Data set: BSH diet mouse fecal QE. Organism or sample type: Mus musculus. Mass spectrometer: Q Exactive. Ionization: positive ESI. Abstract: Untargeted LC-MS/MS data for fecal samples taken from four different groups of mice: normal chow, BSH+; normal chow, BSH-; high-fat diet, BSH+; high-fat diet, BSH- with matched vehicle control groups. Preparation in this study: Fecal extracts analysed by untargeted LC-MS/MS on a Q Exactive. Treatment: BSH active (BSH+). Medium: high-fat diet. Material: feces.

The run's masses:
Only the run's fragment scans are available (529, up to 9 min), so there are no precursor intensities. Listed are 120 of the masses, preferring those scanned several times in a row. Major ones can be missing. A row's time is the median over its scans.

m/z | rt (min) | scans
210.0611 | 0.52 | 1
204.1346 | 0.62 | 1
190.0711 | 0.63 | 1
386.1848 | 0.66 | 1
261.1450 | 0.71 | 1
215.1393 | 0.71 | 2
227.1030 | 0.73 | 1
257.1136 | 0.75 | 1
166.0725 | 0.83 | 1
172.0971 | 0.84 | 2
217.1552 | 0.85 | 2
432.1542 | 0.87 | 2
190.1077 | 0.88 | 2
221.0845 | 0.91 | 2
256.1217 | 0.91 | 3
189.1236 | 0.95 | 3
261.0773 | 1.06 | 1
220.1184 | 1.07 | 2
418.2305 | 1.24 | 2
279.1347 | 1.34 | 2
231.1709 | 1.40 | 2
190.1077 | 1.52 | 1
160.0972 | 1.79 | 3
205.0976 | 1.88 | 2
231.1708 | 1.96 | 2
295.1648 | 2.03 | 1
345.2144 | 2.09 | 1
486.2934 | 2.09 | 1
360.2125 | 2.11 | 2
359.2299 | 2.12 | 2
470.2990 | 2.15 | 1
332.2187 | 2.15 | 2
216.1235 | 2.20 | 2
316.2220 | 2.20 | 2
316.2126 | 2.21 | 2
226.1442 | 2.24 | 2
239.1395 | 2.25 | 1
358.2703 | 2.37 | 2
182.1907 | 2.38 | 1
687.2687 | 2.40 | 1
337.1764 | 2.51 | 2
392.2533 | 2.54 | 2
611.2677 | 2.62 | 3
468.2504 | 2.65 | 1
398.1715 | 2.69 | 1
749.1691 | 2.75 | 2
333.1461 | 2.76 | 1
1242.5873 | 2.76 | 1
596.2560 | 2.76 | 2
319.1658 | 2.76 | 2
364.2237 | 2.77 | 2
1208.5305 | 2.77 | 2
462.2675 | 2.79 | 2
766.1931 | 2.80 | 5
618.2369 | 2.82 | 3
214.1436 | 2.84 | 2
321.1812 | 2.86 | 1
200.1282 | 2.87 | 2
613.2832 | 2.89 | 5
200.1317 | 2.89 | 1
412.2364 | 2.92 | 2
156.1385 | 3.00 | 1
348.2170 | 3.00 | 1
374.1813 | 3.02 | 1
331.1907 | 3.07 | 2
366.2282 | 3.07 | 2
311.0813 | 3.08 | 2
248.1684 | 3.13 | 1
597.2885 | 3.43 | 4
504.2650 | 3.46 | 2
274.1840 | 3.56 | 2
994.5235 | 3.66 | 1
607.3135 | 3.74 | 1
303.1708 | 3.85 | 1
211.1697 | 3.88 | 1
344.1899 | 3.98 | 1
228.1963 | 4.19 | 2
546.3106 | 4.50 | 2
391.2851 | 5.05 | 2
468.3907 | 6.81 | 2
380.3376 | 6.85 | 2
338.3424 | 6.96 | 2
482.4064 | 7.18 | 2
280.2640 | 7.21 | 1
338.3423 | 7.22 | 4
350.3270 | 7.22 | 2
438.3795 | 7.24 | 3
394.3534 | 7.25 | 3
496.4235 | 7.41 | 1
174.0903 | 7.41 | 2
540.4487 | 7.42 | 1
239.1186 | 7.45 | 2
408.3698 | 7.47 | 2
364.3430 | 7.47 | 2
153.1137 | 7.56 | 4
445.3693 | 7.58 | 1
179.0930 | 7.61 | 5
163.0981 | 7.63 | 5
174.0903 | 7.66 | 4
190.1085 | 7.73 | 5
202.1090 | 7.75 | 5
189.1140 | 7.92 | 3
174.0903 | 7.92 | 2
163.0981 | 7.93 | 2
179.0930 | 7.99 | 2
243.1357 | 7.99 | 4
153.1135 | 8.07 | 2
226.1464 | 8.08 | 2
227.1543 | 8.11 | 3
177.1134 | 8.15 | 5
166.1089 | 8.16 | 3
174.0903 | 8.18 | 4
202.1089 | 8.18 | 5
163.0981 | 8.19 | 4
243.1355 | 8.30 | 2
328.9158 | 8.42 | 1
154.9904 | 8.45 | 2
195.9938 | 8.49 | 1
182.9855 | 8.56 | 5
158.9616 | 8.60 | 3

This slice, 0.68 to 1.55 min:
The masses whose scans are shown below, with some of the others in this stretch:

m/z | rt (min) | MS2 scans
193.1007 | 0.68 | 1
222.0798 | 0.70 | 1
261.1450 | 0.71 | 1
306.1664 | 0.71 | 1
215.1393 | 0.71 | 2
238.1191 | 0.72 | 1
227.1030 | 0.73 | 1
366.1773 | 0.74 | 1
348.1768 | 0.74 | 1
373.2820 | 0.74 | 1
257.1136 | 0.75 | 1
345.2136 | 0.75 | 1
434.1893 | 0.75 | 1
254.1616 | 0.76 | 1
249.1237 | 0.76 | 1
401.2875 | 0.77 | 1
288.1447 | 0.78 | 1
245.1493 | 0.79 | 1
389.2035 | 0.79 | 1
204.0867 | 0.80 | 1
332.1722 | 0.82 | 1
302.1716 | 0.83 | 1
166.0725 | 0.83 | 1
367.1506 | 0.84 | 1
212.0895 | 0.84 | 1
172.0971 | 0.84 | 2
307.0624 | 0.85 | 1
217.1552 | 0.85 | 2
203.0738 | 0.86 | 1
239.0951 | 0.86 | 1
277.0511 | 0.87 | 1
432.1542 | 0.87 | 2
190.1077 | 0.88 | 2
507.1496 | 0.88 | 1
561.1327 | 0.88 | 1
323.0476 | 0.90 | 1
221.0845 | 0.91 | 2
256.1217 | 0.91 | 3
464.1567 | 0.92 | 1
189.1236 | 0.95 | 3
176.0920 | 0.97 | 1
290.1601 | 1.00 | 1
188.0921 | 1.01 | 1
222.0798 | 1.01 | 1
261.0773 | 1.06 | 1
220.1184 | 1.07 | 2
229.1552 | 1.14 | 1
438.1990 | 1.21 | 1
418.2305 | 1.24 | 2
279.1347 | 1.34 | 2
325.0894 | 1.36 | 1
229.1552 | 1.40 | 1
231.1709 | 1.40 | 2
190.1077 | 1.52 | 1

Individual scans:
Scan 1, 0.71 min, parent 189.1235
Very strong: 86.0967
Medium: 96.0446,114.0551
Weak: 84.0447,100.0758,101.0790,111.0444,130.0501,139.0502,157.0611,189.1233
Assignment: Likely formula C8H16N2O3 ([M+H]+, ion C8H17N2O3+).
Peak formulas, by exact mass:
86.0967 C5H12N+ loss of C3H5NO3
96.0446 C5H6NO+
114.0551 C5H8NO2+ loss of C3H9NO
130.0501 C5H8NO3+ loss of C3H9N
189.1233 C8H17N2O3+ precursor

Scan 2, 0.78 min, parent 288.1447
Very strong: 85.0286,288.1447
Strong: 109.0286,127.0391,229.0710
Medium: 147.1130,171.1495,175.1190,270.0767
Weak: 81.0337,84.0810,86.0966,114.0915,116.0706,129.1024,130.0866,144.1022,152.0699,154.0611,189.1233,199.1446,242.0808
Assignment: Composition C13H22NO6+; not identified further.
Peak formulas, by exact mass:
85.0286 C4H5O2+
109.0286 C6H5O2+ loss of C7H17NO4
127.0391 C6H7O3+ loss of C7H15NO3
130.0866 C6H12NO2+ loss of C7H10O4
144.1022 C7H14NO2+ loss of C6H8O4
229.0710 C10H13O6+ loss of C3H9N
288.1447 C13H22NO6+ precursor

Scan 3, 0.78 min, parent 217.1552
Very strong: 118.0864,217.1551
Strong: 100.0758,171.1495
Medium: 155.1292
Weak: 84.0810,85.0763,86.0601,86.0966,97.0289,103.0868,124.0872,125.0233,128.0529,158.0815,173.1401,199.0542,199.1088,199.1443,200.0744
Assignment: Likely formula C10H20N2O3 ([M+H]+, ion C10H21N2O3+). Class: Carboxylic acids and derivatives.
Peak formulas, by exact mass:
100.0758 C5H10NO+ loss of C5H11NO2
118.0864 C5H12NO2+ loss of C5H9NO
171.1495 C9H19N2O+ loss of CH2O2
199.1443 C10H19N2O2+ loss of H2O
217.1551 C10H21N2O3+ precursor

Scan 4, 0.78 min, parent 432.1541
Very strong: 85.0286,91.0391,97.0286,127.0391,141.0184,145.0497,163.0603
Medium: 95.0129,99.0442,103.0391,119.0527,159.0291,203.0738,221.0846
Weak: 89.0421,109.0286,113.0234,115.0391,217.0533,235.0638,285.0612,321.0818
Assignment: Likely formula C15H26O11S ([M+NH4]+, ion C15H30NO11S+).
Peak formulas, by exact mass:
85.0286 C4H5O2+
91.0391 C3H7O3+
95.0129 C5H3O2+
97.0286 C5H5O2+
99.0442 C5H7O2+
103.0391 C4H7O3+
115.0391 C5H7O3+
119.0527 C5H11OS+
127.0391 C6H7O3+
141.0184 C6H5O4+
145.0497 C6H9O4+
159.0291 C6H7O5+
163.0603 C6H11O5+
203.0738 C9H15O3S+
221.0846 C9H17O4S+

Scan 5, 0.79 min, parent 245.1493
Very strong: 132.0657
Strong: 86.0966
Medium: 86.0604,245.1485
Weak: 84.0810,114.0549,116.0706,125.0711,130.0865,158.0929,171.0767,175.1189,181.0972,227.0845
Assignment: [M+H]+ of C11H20N2O4; a weak lead is CC(C)CC(N)C(=O)N1CC(O)CC1C(=O)O or something close to it.
Peak formulas, by exact mass:
86.0604 C4H8NO+ loss of C7H13NO3
86.0966 C5H12N+ loss of C6H9NO4
132.0657 C5H10NO3+ loss of C6H11NO
245.1485 C11H21N2O4+ precursor

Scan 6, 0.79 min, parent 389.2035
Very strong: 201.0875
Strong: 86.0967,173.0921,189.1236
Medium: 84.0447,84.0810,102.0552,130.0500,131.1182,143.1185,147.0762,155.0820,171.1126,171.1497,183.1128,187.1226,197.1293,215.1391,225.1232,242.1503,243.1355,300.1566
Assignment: Likely formula C16H28N4O7 ([M+H]+, ion C16H29N4O7+).
Peak formulas, by exact mass:
84.0447 C4H6NO+
84.0810 C5H10N+
86.0967 C5H12N+
102.0552 C4H8NO2+
130.0500 C5H8NO3+
131.1182 C6H15N2O+
143.1185 C7H15N2O+
147.0762 C5H11N2O3+
155.0820 C7H11N2O2+
171.1126 C8H15N2O2+
171.1497 C9H19N2O+
173.0921 C7H13N2O3+
183.1128 C9H15N2O2+
187.1226 C12H15N2+
189.1236 C8H17N2O3+
197.1293 C10H17N2O2+ loss of C6H12N2O5
201.0875 C8H13N2O4+ loss of C8H16N2O3
215.1391 C10H19N2O3+ loss of C6H10N2O4
225.1232 C11H17N2O3+ loss of C5H12N2O4
242.1503 C11H20N3O3+ loss of C5H9NO4
300.1566 C13H22N3O5+ loss of C3H7NO2

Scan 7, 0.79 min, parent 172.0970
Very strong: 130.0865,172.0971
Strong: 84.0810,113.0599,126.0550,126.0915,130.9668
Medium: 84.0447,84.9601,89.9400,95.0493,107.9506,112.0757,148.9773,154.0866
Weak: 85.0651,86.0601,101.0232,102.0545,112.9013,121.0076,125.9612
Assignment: Composition C8H14NO3+; not identified further.
Peak formulas, by exact mass:
84.0447 C4H6NO+ loss of C4H8O2
84.0810 C5H10N+ loss of C3H4O3
95.0493 C6H7O+ loss of C2H7NO2
112.0757 C6H10NO+ loss of C2H4O2
113.0599 C6H9O2+ loss of C2H5NO
126.0550 C6H8NO2+ loss of C2H6O
126.0915 C7H12NO+ loss of CH2O2
130.0865 C6H12NO2+ loss of C2H2O
154.0866 C8H12NO2+ loss of H2O
172.0971 C8H14NO3+ precursor

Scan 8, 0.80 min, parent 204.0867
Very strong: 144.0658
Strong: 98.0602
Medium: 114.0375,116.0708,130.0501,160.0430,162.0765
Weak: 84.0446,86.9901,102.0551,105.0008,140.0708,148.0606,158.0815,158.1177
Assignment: Likely formula C8H13NO5 ([M+H]+, ion C8H14NO5+).
Peak formulas, by exact mass:
98.0602 C5H8NO+ loss of C3H6O4
116.0708 C5H10NO2+ loss of C3H4O3
130.0501 C5H8NO3+ loss of C3H6O2
144.0658 C6H10NO3+ loss of C2H4O2
162.0765 C6H12NO4+ loss of C2H2O
Structure candidates for C8H13NO5 [M+H]+, most likely first:
N2-Acetyl-aminoadipate, CC(=O)NC(CCCC(=O)O)C(=O)O, p=17%
2-[acetyl(methyl)amino]pentanedioic acid, CC(=O)N(C)C(CCC(=O)O)C(=O)O, p=4%
something else, p=79%

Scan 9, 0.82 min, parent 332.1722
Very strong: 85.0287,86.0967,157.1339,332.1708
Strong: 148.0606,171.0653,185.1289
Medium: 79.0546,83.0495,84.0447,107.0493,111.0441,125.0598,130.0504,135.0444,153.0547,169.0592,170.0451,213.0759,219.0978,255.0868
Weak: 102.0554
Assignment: Tentatively the lipid CAR 8:2;O3 (C15H25NO7, [M+H]+).
Peak formulas, by exact mass:
79.0546 C6H7+
83.0495 C5H7O+
84.0447 C4H6NO+
85.0287 C4H5O2+
86.0967 C5H12N+
102.0554 C4H8NO2+
107.0493 C7H7O+
111.0441 C6H7O2+
125.0598 C7H9O2+
130.0504 C5H8NO3+
135.0444 C8H7O2+
148.0606 C5H10NO4+ loss of C10H16O3
153.0547 C8H9O3+ loss of C7H17NO4
170.0451 C7H8NO4+ loss of C8H18O3
171.0653 C8H11O4+ loss of C7H15NO3
213.0759 C10H13O5+ loss of C5H13NO2
255.0868 C12H15O6+
332.1708 C15H26NO7+ precursor

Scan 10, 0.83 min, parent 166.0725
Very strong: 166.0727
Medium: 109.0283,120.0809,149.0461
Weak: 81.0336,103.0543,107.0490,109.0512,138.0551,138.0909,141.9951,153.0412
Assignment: Ion formula probably C6H8N5O+.

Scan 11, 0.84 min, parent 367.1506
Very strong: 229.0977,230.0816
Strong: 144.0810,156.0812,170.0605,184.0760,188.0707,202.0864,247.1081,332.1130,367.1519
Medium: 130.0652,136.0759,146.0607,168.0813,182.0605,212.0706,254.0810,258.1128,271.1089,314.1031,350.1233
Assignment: Mass differences fit NH3 to 350.1233, H2O + NH3 to 332.1130. Tentative formulas, best first: C17H23N2O7+, score 0.92. The first would be C17H22N2O7 as [M+H]+. If C17H23N2O7+: assigned ions: 350.1233 C17H20NO7+, 332.1130 C17H18NO6+, 314.1031 C17H16NO5+, 271.1089 C15H15N2O3+, 258.1128 C15H16NO3+, 254.0810 C15H12NO3+, 247.1081 C13H15N2O3+, 230.0816 C13H12NO3+, 229.0977 C13H13N2O2+, 202.0864 C12H12NO2+, 188.0707 C11H10NO2+, 184.0760 C12H10NO+, 182.0605 C12H8NO+, 170.0605 C11H8NO+, 168.0813 C12H10N+, 156.0812 C11H10N+, 146.0607 C9H8NO+, 144.0810 C10H10N+, 136.0759 C8H10NO+, 130.0652 C9H8N+. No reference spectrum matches.

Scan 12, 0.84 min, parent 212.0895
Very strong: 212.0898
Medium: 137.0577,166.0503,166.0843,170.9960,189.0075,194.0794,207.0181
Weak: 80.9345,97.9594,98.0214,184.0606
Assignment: Likely formula C8H15NO4 ([M+Na]+, ion C8H15NNaO4+). This ion alone may not settle the call.
Peak formulas, by exact mass:
98.0214 C2H5NNaO2+ loss of C6H10O2
137.0577 C6H10NaO2+ loss of C2H5NO2
166.0843 C7H13NNaO2+ loss of CH2O2
194.0794 C8H13NNaO3+ loss of H2O
212.0898 C8H15NNaO4+ precursor

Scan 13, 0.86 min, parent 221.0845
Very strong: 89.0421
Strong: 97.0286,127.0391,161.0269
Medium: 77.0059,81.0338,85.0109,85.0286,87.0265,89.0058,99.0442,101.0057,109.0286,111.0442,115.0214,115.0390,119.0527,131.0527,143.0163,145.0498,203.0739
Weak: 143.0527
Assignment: Composition C9H17O4S+; not identified further.
Peak formulas, by exact mass:
77.0059 C2H5OS+ loss of C7H12O3
81.0338 C5H5O+
85.0109 C4H5S+ loss of C5H12O4
85.0286 C4H5O2+ loss of C5H12O2S
87.0265 C4H7S+ loss of C5H10O4
89.0058 C3H5OS+ loss of C6H12O3
89.0421 C4H9S+ loss of C5H8O4
97.0286 C5H5O2+
99.0442 C5H7O2+ loss of C4H10O2S
101.0057 C4H5OS+ loss of C5H12O3
109.0286 C6H5O2+
111.0442 C6H7O2+
115.0214 C5H7OS+ loss of C4H10O3
115.0390 C5H7O3+ loss of C4H10OS
119.0527 C5H11OS+ loss of C4H6O3
127.0391 C6H7O3+
131.0527 C6H11OS+ loss of C3H6O3
143.0163 C6H7O2S+
143.0527 C7H11OS+ loss of C2H6O3
145.0498 C6H9O4+ loss of C3H8S
161.0269 C6H9O3S+ loss of C3H8O
203.0739 C9H15O3S+ loss of H2O

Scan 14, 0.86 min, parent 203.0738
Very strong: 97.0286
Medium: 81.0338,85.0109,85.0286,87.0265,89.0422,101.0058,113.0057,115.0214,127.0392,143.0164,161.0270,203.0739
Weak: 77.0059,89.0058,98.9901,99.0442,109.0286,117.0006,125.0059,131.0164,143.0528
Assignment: Ion formula probably C9H15O3S+.
Peak formulas, by exact mass:
81.0338 C5H5O+ loss of C4H10O2S
85.0109 C4H5S+ loss of C5H10O3
85.0286 C4H5O2+ loss of C5H10OS
87.0265 C4H7S+ loss of C5H8O3
89.0422 C4H9S+ loss of C5H6O3
97.0286 C5H5O2+ loss of C4H10OS
99.0442 C5H7O2+ loss of C4H8OS
101.0058 C4H5OS+ loss of C5H10O2
109.0286 C6H5O2+
113.0057 C5H5OS+ loss of C4H10O2
115.0214 C5H7OS+ loss of C4H8O2
127.0392 C6H7O3+ loss of C3H8S
143.0164 C6H7O2S+ loss of C3H8O
161.0270 C6H9O3S+ loss of C3H6
203.0739 C9H15O3S+ precursor

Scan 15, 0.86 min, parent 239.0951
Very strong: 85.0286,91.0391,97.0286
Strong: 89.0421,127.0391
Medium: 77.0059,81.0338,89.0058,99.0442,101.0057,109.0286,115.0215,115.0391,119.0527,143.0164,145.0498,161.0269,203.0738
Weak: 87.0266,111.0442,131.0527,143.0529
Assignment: Composition C9H19O5S+; not identified further.
Peak formulas, by exact mass:
77.0059 C2H5OS+ loss of C7H14O4
81.0338 C5H5O+
85.0286 C4H5O2+
89.0058 C3H5OS+ loss of C6H14O4
89.0421 C4H9S+ loss of C5H10O5
91.0391 C3H7O3+ loss of C6H12O2S
97.0286 C5H5O2+
99.0442 C5H7O2+
101.0057 C4H5OS+
109.0286 C6H5O2+
115.0215 C5H7OS+
115.0391 C5H7O3+
119.0527 C5H11OS+ loss of C4H8O4
127.0391 C6H7O3+
131.0527 C6H11OS+ loss of C3H8O4
143.0164 C6H7O2S+
145.0498 C6H9O4+
161.0269 C6H9O3S+
203.0738 C9H15O3S+ loss of 2 H2O

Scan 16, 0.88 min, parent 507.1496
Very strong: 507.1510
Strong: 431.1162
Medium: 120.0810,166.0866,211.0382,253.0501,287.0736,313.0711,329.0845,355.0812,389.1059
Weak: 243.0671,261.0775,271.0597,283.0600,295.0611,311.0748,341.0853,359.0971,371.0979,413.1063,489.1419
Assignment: Best formula C18H19FN10O7 as [M+H]+; not identified further.
Peak formulas, by exact mass:
120.0810 C8H10N+
166.0866 C9H12NO2+
211.0382 C6H4FN6O2+
329.0845 C10H13N6O7+ loss of C8H7FN4
389.1059 C13H13N10O5+ loss of C5H7FO2
413.1063 C15H13N10O5+ loss of C3H7FO2
431.1162 C15H15N10O6+ loss of C3H5FO
507.1510 C18H20FN10O7+ precursor

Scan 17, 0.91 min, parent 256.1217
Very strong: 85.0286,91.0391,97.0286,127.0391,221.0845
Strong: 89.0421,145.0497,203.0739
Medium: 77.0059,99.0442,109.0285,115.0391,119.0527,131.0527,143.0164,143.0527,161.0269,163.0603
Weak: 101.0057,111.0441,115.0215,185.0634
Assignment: [M+NH4]+ of C9H18O5S; best candidate, uncertain: IPTG, CC(C)SC1OC(CO)C(O)C(O)C1O.
Peak formulas, by exact mass:
77.0059 C2H5OS+ loss of C7H17NO4
85.0286 C4H5O2+
89.0421 C4H9S+ loss of C5H13NO5
91.0391 C3H7O3+ loss of C6H15NO2S
97.0286 C5H5O2+
99.0442 C5H7O2+
109.0285 C6H5O2+
111.0441 C6H7O2+
115.0391 C5H7O3+
119.0527 C5H11OS+ loss of C4H11NO4
127.0391 C6H7O3+
131.0527 C6H11OS+
143.0164 C6H7O2S+
143.0527 C7H11OS+
145.0497 C6H9O4+
161.0269 C6H9O3S+
163.0603 C6H11O5+
203.0739 C9H15O3S+ loss of 2 H2O + NH3
221.0845 C9H17O4S+ loss of H2O + NH3
Structure candidates for C9H18O5S [M+NH4]+, most likely first:
IPTG, CC(C)SC1OC(CO)C(O)C(O)C1O, p=59%
2-(hydroxymethyl)-6-propylsulfanyloxane-3,4,5-triol, CCCSC1OC(CO)C(O)C(O)C1O, p=11%
CC(C)SC1OC(C(O)CO)C(O)C1O, p=4%
CCCSC1OC(C(O)CO)C(O)C1O, p=3%
something else, p=23%

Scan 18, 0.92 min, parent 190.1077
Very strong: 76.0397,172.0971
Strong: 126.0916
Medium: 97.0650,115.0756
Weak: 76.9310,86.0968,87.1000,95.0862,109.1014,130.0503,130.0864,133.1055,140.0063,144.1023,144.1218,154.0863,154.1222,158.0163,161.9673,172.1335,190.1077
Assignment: Comes out with scan 12, and together they fit one molecule, C8H15NO4, as [M+Na]+ there and [M+H]+ here. So this ion is probably C8H16NO4+.
Peak formulas, by exact mass:
76.0397 C2H6NO2+ loss of C6H10O2
97.0650 C6H9O+ loss of C2H7NO3
115.0756 C6H11O2+ loss of C2H5NO2
126.0916 C7H12NO+ loss of CH2O2 + H2O
172.0971 C8H14NO3+ loss of H2O
190.1077 C8H16NO4+ precursor

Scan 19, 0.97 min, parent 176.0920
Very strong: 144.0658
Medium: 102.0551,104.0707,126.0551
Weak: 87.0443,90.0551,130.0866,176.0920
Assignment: Composition C7H14NO4+; not identified further.
Peak formulas, by exact mass:
87.0443 C4H7O2+ loss of C3H7NO2
90.0551 C3H8NO2+ loss of C4H6O2
102.0551 C4H8NO2+ loss of C3H6O2
104.0707 C4H10NO2+ loss of C3H4O2
126.0551 C6H8NO2+
144.0658 C6H10NO3+ loss of CH4O
176.0920 C7H14NO4+ precursor

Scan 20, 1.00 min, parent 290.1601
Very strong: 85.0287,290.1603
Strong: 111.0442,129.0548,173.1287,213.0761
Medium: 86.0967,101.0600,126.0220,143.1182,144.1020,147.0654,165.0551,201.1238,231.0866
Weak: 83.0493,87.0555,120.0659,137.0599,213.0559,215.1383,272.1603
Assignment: [M+H]+ of CAR 6:1;O2, C13H23NO6 (rule-based lipid annotation).
Peak formulas, by exact mass:
83.0493 C5H7O+
85.0287 C4H5O2+
86.0967 C5H12N+
101.0600 C5H9O2+ loss of C8H15NO4
111.0442 C6H7O2+ loss of C7H17NO4
120.0659 C4H10NO3+ loss of C9H14O3
129.0548 C6H9O3+ loss of C7H15NO3
137.0599 C8H9O2+
144.1020 C7H14NO2+ loss of C6H10O4
147.0654 C6H11O4+ loss of C7H13NO2
213.0761 C10H13O5+
231.0866 C10H15O6+ loss of C3H9N
290.1603 C13H24NO6+ precursor

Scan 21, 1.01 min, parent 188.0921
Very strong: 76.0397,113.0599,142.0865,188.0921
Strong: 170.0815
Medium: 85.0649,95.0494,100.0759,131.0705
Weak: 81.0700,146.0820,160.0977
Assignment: Likely formula C8H13NO4 ([M+H]+, ion C8H14NO4+).
Peak formulas, by exact mass:
76.0397 C2H6NO2+ loss of C6H8O2
85.0649 C5H9O+ loss of C3H5NO3
95.0494 C6H7O+ loss of C2H7NO3
100.0759 C5H10NO+ loss of C3H4O3
113.0599 C6H9O2+ loss of C2H5NO2
131.0705 C6H11O3+ loss of C2H3NO
142.0865 C7H12NO2+ loss of CH2O2
170.0815 C8H12NO3+ loss of H2O
188.0921 C8H14NO4+ precursor

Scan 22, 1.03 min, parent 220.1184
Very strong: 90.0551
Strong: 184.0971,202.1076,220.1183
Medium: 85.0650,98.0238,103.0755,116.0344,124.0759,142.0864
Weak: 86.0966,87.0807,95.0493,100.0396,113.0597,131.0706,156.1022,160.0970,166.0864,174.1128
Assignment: pantothenic acid, C9H17NO5, [M+H]+, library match (level 2). SMILES CC(C)(CO)C(O)C(=O)NCCC(=O)O.
Peak formulas, by exact mass:
85.0650 C5H9O+ loss of C4H9NO4
86.0966 C5H12N+ loss of C4H6O5
87.0807 C5H11O+ loss of C4H7NO4
90.0551 C3H8NO2+ loss of C6H10O3
95.0493 C6H7O+
98.0238 C4H4NO2+
100.0396 C4H6NO2+ loss of C5H12O3
103.0755 C5H11O2+ (*C(O)C(C)(C)CO)
113.0597 C6H9O2+ loss of C3H9NO3
116.0344 C4H6NO3+ (*C(=O)NCCC(=O)O)
124.0759 C7H10NO+
131.0706 C6H11O3+ (*C(=O)C(O)C(C)(C)CO)
142.0864 C7H12NO2+ loss of C2H6O3
156.1022 C8H14NO2+ loss of CH2O2 + H2O
160.0970 C7H14NO3+ (*CNC(=O)C(O)C(C)(C)CO)
166.0864 C9H12NO2+ loss of 3 H2O
174.1128 C8H16NO3+ loss of CH2O2
184.0971 C9H14NO3+ loss of 2 H2O
202.1076 C9H16NO4+ loss of H2O
220.1183 C9H18NO5+ precursor

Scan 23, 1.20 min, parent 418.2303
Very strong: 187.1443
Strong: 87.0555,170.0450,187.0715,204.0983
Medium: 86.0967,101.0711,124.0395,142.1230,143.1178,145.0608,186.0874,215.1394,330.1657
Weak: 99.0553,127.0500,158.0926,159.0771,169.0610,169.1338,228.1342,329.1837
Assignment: Likely formula C17H31N5O7 ([M+H]+, ion C17H32N5O7+).
Peak formulas, by exact mass:
86.0967 C5H12N+
87.0555 C3H7N2O+
101.0711 C4H9N2O+
124.0395 C6H6NO2+
142.1230 C8H16NO+
143.1178 C7H15N2O+
145.0608 C5H9N2O3+
170.0450 C7H8NO4+
186.0874 C7H12N3O3+
187.0715 C7H11N2O4+
187.1443 C9H19N2O2+
204.0983 C7H14N3O4+
215.1394 C10H19N2O3+
330.1657 C14H24N3O6+ loss of C3H8N2O
Structure candidates for C17H31N5O7 [M+H]+, most likely first:
CC(C)CC(NC(=O)C(N)C(C)O)C(=O)NC(CC(N)=O)C(=O)NC(C)C(=O)O (in silico), p=10%
CCC(C)C(NC(=O)C(N)C(C)O)C(=O)NC(CC(N)=O)C(=O)NC(C)C(=O)O (in silico), p=4%
something else, p=86%

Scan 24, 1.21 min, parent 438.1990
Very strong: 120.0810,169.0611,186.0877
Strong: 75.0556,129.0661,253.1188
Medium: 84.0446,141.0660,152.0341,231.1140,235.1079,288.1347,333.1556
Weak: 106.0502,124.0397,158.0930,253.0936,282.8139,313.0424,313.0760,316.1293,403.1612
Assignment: Likely formula C19H27N5O7 ([M+H]+, ion C19H28N5O7+).
Peak formulas, by exact mass:
75.0556 C2H7N2O+
84.0446 C4H6NO+
106.0502 C3H8NO3+
120.0810 C8H10N+
129.0661 C5H9N2O2+
141.0660 C6H9N2O2+
152.0341 C7H6NO3+
169.0611 C7H9N2O3+
186.0877 C7H12N3O3+
231.1140 C13H15N2O2+
235.1079 C12H15N2O3+
253.1188 C12H17N2O4+ loss of C7H11N3O3
288.1347 C15H18N3O3+ loss of C4H10N2O4
316.1293 C16H18N3O4+ loss of C3H10N2O3
333.1556 C16H21N4O4+ loss of C3H7NO3
403.1612 C19H23N4O6+ loss of H2O + NH3
Structure candidates for C19H27N5O7 [M+H]+, most likely first:
NCC(=O)NC(CCC(N)=O)C(=O)NC(Cc1ccccc1)C(=O)NC(CO)C(=O)O (in silico), p=21%
something else, p=79%

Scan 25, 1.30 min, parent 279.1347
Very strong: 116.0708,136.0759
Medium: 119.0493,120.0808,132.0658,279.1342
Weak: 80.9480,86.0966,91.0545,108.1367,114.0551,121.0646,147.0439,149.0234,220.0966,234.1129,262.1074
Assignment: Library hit: tyrosyl-proline; C14H18N2O4; [M+H]+; NC(Cc1ccc(O)cc1)C(=O)N1CCCC1C(=O)O.
Peak formulas, by exact mass:
86.0966 C5H12N+ loss of C9H7NO4
91.0545 C7H7+ benzyl/tropylium
114.0551 C5H8NO2+ (*N1CCCC1C(=O)O)
116.0708 C5H10NO2+ (*N1CCCC1C(=O)O)
119.0493 C8H7O+ loss of C6H12N2O3
120.0808 C8H10N+ phenylalanine immonium
121.0646 C8H9O+ loss of C6H10N2O3
132.0658 C5H10NO3+ loss of C9H9NO
136.0759 C8H10NO+ tyrosine immonium
147.0439 C9H7O2+ loss of C5H12N2O2
234.1129 C13H16NO3+ loss of CH3NO
262.1074 C14H16NO4+ loss of NH3
279.1342 C14H19N2O4+ precursor

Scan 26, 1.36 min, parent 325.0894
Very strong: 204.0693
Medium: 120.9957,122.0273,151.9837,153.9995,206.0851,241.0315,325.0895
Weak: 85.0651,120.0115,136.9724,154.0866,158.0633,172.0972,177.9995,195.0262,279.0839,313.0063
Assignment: Likely formula C11H20N2O5S2 ([M+H]+, ion C11H21N2O5S2+).
Peak formulas, by exact mass:
120.9957 C3H5O3S+
122.0273 C3H8NO2S+
151.9837 C3H6NO2S2+ loss of C8H15NO3
153.9995 C3H8NO2S2+ loss of C8H13NO3
204.0693 C8H14NO3S+ loss of C3H7NO2S
206.0851 C8H16NO3S+ loss of C3H5NO2S
241.0315 C6H13N2O4S2+ loss of C5H8O
325.0895 C11H21N2O5S2+ precursor
Structure candidates for C11H20N2O5S2 [M+H]+, most likely first:
CCCCC(=O)NC(CSSCC(N)C(=O)O)C(=O)O (in silico), p=22%
something else, p=78%

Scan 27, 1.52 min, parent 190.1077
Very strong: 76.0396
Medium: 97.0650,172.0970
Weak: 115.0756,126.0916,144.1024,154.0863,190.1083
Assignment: Composition C8H16NO4+; not identified further.
Peak formulas, by exact mass:
76.0396 C2H6NO2+ loss of C6H10O2
97.0650 C6H9O+ loss of C2H7NO3
126.0916 C7H12NO+ loss of CH2O2 + H2O
172.0970 C8H14NO3+ loss of H2O
190.1083 C8H16NO4+ precursor

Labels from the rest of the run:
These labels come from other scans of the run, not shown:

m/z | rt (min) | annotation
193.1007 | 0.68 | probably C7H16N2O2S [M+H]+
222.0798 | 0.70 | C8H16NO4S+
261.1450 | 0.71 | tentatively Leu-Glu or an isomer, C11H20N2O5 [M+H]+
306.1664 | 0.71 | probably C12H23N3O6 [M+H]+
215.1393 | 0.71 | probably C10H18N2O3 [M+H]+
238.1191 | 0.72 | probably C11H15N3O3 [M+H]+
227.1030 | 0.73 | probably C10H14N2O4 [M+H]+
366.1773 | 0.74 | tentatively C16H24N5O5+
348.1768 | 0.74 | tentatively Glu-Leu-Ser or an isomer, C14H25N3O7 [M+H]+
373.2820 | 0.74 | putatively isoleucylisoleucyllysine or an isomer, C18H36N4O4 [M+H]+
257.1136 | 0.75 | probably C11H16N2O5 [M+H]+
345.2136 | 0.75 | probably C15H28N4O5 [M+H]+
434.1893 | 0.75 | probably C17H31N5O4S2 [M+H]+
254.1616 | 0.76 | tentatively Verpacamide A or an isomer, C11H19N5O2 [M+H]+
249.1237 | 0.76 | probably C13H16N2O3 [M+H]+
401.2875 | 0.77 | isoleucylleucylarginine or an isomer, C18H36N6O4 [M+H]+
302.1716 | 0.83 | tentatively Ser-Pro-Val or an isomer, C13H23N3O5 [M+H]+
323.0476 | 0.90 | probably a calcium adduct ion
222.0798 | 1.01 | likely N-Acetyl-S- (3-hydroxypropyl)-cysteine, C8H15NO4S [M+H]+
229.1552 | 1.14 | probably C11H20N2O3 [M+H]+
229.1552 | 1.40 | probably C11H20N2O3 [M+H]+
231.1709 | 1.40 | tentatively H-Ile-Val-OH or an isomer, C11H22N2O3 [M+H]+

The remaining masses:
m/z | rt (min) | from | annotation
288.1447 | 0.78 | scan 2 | C13H22NO6+
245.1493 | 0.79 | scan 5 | tentatively CC(C)CC(N)C(=O)N1CC(O)CC1C(=O)O or an isomer, C11H20N2O4 [M+H]+
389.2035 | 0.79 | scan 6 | probably C16H28N4O7 [M+H]+
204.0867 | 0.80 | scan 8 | probably C8H13NO5 [M+H]+
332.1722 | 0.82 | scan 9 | tentatively CAR 8:2;O3, C15H25NO7 [M+H]+
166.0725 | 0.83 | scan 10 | tentatively C6H8N5O+
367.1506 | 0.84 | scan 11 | unknown
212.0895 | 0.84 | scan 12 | probably C8H15NO4 [M+Na]+
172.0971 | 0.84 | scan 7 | C8H14NO3+
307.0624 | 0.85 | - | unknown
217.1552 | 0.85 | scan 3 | probably C10H20N2O3 [M+H]+
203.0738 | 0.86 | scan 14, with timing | probably [M+H-2H2O]+ of the molecule that gives 256.1217 (tentatively IPTG), usually a lab contaminant
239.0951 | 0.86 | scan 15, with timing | probably [M+H]+ of the molecule that gives 256.1217 (tentatively IPTG), usually a lab contaminant
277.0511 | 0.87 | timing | probably [M+K]+ of the molecule that gives 256.1217 (tentatively IPTG), usually a lab contaminant
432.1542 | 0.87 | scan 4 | probably C15H26O11S [M+NH4]+
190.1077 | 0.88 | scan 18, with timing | probably [M+H]+ of the molecule that gives 212.0895 (C8H15NO4)
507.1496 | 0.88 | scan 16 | probably C18H19FN10O7 [M+H]+
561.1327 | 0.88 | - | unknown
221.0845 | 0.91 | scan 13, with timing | probably [M+H-H2O]+ of the molecule that gives 256.1217 (tentatively IPTG), usually a lab contaminant
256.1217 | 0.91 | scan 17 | tentatively IPTG, C9H18O5S [M+NH4]+, usually a lab contaminant
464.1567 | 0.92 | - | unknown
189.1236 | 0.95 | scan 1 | probably C8H16N2O3 [M+H]+
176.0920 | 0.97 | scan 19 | C7H14NO4+
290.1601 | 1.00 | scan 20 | CAR 6:1;O2, C13H23NO6 [M+H]+
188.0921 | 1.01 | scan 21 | probably C8H13NO4 [M+H]+
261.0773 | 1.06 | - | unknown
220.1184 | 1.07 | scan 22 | putatively pantothenic acid, C9H17NO5 [M+H]+
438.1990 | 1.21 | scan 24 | probably C19H27N5O7 [M+H]+
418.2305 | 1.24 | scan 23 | probably C17H31N5O7 [M+H]+
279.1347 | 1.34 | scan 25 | putatively tyrosyl-proline, C14H18N2O4 [M+H]+
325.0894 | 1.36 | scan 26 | probably C11H20N2O5S2 [M+H]+
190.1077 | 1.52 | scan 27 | C8H16NO4+

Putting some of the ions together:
- At 0.84 min, 2 masses probably come from one molecule, C8H15NO4: 212.0895 [M+Na]+ and 190.1077 [M+H]+.
- At 0.91 min, 5 masses probably come from one molecule, tentatively IPTG (C9H18O5S), usually a lab contaminant: 256.1217 [M+NH4]+, 239.0951 [M+H]+, 277.0511 [M+K]+, 221.0845 [M+H-H2O]+ and 203.0738 [M+H-2H2O]+.